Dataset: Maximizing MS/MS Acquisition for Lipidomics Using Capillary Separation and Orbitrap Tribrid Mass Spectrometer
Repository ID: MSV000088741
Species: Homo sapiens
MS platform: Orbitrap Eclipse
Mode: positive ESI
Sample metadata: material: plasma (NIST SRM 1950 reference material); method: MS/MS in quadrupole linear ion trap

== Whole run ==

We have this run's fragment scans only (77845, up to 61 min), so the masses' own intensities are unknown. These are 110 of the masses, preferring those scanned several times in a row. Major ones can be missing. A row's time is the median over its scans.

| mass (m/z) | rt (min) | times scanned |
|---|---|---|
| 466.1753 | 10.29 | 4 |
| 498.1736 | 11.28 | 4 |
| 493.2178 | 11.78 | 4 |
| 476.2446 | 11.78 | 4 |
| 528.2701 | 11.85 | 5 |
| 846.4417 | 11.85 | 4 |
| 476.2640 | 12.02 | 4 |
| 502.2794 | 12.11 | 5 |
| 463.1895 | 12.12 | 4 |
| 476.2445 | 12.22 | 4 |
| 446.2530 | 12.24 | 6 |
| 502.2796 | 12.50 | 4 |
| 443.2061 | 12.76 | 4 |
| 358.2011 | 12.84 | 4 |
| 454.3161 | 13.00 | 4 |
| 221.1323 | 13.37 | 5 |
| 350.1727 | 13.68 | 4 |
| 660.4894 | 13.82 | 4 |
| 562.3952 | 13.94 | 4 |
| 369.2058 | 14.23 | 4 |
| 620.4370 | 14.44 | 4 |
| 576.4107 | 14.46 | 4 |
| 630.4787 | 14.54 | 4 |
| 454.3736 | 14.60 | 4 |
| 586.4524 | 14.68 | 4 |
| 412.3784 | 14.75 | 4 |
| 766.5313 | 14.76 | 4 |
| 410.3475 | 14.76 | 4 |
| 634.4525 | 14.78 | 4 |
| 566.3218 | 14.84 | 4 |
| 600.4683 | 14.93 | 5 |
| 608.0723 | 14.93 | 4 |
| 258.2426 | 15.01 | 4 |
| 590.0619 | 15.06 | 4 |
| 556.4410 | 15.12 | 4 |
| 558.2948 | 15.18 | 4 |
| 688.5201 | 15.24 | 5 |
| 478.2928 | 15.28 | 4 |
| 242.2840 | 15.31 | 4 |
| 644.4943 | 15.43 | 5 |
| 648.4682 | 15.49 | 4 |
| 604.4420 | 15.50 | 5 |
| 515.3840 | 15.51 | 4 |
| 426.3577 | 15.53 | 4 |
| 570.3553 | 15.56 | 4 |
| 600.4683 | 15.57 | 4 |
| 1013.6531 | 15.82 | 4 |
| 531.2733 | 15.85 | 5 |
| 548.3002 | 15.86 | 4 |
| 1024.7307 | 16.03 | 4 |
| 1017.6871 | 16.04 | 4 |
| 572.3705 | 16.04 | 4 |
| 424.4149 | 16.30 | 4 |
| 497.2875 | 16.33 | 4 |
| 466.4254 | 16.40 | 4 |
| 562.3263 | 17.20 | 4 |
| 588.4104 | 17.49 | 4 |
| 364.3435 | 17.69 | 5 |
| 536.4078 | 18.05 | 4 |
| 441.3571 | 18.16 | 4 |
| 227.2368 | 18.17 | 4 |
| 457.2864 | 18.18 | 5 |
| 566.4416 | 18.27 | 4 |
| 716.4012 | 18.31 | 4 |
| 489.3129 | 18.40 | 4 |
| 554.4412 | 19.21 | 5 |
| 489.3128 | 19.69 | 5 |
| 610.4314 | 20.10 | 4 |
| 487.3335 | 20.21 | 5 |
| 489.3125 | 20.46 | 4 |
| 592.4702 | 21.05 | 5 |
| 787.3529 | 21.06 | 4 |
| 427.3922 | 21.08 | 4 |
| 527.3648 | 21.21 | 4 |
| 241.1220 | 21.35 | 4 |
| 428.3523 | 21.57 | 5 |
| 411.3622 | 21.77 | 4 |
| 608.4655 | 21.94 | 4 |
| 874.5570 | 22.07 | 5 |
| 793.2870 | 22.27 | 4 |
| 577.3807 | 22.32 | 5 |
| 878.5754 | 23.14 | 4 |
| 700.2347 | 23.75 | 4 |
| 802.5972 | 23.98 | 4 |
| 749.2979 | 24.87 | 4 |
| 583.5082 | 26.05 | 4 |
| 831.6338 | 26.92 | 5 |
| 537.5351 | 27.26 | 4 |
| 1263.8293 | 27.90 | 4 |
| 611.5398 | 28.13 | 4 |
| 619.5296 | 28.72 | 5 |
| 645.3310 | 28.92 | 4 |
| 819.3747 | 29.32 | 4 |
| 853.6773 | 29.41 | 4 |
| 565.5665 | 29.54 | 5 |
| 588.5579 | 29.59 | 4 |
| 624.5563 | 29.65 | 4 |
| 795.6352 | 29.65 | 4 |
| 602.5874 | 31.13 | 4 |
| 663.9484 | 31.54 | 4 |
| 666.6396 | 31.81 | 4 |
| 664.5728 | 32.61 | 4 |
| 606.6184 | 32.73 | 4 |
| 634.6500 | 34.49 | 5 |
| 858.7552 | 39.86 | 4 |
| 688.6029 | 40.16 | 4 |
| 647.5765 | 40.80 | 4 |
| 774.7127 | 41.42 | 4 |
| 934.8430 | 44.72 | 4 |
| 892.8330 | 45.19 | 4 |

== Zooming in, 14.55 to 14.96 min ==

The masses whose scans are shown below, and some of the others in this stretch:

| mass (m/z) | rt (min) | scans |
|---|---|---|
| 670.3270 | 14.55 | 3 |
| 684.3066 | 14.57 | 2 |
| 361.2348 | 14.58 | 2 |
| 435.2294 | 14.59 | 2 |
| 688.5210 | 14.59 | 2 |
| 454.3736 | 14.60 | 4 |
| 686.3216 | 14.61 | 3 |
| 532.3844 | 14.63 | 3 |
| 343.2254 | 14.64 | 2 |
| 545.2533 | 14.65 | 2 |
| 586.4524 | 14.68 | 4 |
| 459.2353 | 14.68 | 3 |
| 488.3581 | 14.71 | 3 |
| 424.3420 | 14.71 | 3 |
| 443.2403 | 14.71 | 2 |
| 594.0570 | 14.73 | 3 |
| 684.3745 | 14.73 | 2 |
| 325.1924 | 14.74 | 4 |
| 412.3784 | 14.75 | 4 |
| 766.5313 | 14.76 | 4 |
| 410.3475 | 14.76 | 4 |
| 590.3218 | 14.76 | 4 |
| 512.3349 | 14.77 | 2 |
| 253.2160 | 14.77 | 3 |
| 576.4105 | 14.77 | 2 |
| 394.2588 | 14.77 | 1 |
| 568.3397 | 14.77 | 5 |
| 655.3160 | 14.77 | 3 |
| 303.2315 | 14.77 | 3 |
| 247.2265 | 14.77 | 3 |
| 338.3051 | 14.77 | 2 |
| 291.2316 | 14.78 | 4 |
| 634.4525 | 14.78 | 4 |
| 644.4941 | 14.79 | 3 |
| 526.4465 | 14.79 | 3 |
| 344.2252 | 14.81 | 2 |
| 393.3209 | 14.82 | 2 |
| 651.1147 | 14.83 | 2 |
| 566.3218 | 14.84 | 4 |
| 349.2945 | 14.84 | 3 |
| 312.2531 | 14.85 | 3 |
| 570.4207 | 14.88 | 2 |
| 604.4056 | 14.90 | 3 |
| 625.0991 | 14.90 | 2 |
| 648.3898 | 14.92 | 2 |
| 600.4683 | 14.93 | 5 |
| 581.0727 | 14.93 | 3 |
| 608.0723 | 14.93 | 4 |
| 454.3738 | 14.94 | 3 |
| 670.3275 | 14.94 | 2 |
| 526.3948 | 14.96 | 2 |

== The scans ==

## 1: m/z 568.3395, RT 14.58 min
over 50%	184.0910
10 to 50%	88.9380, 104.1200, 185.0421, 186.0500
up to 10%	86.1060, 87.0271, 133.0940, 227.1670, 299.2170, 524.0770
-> Best ion formula, uncertain: C30H51NO7P+. This scan alone may not settle the call. Some main peaks are unassigned, so the spectrum may be mixed.

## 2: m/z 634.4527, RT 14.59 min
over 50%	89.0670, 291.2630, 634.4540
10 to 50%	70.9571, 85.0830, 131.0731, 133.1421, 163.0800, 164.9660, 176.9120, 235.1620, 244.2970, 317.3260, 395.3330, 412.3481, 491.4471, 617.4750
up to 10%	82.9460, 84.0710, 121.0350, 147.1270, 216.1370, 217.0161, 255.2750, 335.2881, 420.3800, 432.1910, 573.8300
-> Composition C33H64NO10+; not identified further. This scan alone may not settle the call.

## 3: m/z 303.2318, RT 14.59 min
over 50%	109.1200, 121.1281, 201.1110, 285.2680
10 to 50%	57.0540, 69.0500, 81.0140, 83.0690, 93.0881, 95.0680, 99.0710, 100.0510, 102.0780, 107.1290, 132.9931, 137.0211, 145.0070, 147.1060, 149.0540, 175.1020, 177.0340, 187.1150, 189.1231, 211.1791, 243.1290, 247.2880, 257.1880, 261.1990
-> Neutral losses: C2H6O to 257.1880. Best ion formula, uncertain: C20H31O2+. Some main peaks are unassigned, so the spectrum may be mixed.

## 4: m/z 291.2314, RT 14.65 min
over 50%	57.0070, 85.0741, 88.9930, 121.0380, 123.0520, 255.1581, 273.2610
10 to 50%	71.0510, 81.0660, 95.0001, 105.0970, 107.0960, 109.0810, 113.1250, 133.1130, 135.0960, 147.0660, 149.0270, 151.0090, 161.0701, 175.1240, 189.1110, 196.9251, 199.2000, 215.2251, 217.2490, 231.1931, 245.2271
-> Best ion formula, uncertain: C19H31O2+. This scan alone may not settle the call. Some main peaks are unassigned, so the spectrum may be mixed.

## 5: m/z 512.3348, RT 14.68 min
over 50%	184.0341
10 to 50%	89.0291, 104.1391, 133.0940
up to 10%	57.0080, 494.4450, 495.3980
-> Composition C24H51NO8P+; not identified further. This scan alone may not settle the call.

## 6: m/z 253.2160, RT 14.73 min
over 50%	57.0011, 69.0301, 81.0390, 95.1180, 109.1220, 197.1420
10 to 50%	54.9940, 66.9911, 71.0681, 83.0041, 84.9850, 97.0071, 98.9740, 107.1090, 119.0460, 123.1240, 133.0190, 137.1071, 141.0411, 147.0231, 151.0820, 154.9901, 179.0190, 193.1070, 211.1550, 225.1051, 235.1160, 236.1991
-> No formula scored well. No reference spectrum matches.

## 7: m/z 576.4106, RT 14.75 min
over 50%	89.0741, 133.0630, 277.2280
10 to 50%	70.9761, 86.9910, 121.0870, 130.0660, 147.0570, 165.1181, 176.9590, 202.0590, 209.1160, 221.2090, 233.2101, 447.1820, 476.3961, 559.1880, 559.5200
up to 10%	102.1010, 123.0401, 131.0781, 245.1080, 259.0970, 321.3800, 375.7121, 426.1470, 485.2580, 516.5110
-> Composition C30H58NO9+; not identified further. This scan alone may not settle the call. Some main peaks are unassigned, so the spectrum may be mixed.

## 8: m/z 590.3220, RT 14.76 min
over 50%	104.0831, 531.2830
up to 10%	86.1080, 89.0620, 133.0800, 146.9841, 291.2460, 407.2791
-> Tentatively the lipid LPC 22:6 (C30H50NO7P, [M+Na]+). This scan alone may not settle the call.

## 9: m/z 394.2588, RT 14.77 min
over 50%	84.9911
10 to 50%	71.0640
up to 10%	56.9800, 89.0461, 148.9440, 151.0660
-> Best ion formula, uncertain: C22H36NO5+.

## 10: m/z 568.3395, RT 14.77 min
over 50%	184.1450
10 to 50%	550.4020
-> Best ion formula, uncertain: C30H51NO7P+. This scan alone may not settle the call.

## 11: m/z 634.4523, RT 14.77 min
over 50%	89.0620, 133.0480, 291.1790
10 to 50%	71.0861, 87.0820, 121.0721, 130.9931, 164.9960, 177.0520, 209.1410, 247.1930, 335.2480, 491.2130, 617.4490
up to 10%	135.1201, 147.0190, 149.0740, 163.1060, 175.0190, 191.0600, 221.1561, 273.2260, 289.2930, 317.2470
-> Composition C33H64NO10+; not identified further. This scan alone may not settle the call.

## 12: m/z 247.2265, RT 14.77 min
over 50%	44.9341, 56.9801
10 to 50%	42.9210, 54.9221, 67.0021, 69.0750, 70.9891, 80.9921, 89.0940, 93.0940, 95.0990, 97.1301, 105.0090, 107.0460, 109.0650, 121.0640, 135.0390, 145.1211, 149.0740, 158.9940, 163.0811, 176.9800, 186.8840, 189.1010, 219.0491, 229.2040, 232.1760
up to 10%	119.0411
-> No formula scored well. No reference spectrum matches.

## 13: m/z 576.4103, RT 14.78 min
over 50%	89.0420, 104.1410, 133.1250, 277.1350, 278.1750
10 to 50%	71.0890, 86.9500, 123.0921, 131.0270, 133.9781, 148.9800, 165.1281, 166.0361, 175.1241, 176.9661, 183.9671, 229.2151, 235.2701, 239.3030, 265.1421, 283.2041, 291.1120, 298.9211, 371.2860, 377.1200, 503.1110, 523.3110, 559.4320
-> Composition C30H58NO9+; not identified further. This scan alone may not settle the call. Some main peaks are unassigned, so the spectrum may be mixed.

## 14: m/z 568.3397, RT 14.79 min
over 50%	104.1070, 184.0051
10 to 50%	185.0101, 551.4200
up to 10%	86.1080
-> Best ion formula, uncertain: C30H51NO7P+. Some main peaks are unassigned, so the spectrum may be mixed.

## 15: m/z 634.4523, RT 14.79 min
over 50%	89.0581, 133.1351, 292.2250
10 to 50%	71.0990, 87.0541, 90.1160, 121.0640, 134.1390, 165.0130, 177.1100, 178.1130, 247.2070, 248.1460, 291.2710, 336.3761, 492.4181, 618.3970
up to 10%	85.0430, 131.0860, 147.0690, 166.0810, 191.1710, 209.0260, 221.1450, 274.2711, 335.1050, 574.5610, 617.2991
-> Composition C33H64NO10+; not identified further. This scan alone may not settle the call. Some main peaks are unassigned, so the spectrum may be mixed.

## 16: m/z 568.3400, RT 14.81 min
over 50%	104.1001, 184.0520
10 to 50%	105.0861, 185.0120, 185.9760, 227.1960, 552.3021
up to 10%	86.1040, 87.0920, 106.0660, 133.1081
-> Best ion formula, uncertain: C30H51NO7P+. This scan alone may not settle the call. Some main peaks are unassigned, so the spectrum may be mixed.

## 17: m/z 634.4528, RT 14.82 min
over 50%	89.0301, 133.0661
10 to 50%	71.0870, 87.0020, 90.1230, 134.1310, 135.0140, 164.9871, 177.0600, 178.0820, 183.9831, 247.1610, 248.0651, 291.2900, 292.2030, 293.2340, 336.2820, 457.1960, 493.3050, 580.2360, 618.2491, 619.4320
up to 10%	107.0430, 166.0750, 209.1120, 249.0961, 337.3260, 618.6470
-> Composition C33H64NO10+; not identified further. This scan alone may not settle the call.

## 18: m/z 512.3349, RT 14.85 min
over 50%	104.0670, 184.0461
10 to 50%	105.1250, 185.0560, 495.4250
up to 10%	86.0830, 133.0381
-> Composition C24H51NO8P+; not identified further. This scan alone may not settle the call.

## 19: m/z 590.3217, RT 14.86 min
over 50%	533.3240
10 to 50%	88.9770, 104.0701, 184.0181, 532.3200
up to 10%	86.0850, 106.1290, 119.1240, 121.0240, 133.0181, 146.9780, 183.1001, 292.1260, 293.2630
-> Tentatively the lipid LPC 22:6 (C30H50NO7P, [M+Na]+). This scan alone may not settle the call.

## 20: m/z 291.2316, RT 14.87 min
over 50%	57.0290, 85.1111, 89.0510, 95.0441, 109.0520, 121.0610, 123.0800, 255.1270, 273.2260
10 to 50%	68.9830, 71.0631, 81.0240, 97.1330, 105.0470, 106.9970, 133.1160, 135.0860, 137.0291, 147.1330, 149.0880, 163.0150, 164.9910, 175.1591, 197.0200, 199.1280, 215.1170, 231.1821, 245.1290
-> Best ion formula, uncertain: C19H31O2+. Some main peaks are unassigned, so the spectrum may be mixed.

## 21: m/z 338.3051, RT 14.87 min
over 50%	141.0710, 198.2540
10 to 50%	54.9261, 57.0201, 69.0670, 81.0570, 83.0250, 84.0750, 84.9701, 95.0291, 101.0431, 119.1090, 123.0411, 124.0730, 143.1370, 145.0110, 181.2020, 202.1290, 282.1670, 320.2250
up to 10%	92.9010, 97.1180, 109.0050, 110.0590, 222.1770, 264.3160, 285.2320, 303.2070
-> Best ion formula, uncertain: C21H40NO2+.

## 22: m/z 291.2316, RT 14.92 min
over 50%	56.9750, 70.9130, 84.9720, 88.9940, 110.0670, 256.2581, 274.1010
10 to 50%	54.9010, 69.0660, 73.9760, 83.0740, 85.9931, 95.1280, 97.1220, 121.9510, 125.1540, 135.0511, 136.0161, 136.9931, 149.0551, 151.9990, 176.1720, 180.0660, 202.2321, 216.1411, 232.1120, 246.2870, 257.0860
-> Best ion formula, uncertain: C19H31O2+. Some main peaks are unassigned, so the spectrum may be mixed.

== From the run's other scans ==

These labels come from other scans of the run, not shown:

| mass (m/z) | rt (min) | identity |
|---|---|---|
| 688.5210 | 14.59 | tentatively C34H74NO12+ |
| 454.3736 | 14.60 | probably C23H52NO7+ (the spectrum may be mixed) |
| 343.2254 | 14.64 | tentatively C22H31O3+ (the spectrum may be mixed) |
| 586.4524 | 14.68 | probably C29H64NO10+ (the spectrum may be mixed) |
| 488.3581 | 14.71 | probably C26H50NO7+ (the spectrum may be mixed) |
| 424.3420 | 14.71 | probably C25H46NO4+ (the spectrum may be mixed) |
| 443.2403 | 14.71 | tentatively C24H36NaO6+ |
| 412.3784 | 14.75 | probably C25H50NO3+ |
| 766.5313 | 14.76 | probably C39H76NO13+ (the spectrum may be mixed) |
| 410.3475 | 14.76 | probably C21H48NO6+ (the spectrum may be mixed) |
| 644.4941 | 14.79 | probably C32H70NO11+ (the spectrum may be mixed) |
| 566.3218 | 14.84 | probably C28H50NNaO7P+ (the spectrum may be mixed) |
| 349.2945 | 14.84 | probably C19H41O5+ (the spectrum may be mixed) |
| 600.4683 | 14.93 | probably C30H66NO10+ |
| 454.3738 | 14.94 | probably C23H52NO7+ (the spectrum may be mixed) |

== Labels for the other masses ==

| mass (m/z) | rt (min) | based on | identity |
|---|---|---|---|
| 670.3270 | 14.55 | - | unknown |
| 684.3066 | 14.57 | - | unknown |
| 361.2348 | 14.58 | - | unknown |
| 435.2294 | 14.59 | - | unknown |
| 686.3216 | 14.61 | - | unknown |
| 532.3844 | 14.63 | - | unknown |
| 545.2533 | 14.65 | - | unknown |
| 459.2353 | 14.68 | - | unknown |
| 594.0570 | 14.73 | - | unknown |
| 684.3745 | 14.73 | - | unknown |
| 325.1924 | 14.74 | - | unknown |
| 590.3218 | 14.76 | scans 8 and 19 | tentatively LPC 22:6, C30H50NO7P [M+Na]+ |
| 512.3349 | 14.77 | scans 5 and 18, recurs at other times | probably C24H51NO8P+ (perhaps background, or a peak's tail) |
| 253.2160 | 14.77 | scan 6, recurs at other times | unknown (perhaps background, or a peak's tail) |
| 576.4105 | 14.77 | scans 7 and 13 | probably C30H58NO9+ (the spectrum may be mixed) |
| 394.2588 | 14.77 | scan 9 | tentatively C22H36NO5+ |
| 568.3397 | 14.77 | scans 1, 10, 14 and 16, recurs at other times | tentatively C30H51NO7P+ (the spectrum may be mixed) (perhaps background, or a peak's tail) |
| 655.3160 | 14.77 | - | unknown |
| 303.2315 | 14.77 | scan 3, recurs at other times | tentatively C20H31O2+ (the spectrum may be mixed) (perhaps background, or a peak's tail) |
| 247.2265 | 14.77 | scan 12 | unknown |
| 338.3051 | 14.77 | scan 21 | tentatively C21H40NO2+ |
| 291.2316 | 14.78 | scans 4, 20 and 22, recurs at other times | tentatively C19H31O2+ (the spectrum may be mixed) (perhaps background, or a peak's tail) |
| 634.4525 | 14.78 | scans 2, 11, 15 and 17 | probably C33H64NO10+ |
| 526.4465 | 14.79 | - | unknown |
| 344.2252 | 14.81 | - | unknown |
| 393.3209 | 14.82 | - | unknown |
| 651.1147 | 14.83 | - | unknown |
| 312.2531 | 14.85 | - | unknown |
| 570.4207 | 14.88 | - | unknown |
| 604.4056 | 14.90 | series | likely an ethoxylated polymer, in a series with steps of C2H4O |
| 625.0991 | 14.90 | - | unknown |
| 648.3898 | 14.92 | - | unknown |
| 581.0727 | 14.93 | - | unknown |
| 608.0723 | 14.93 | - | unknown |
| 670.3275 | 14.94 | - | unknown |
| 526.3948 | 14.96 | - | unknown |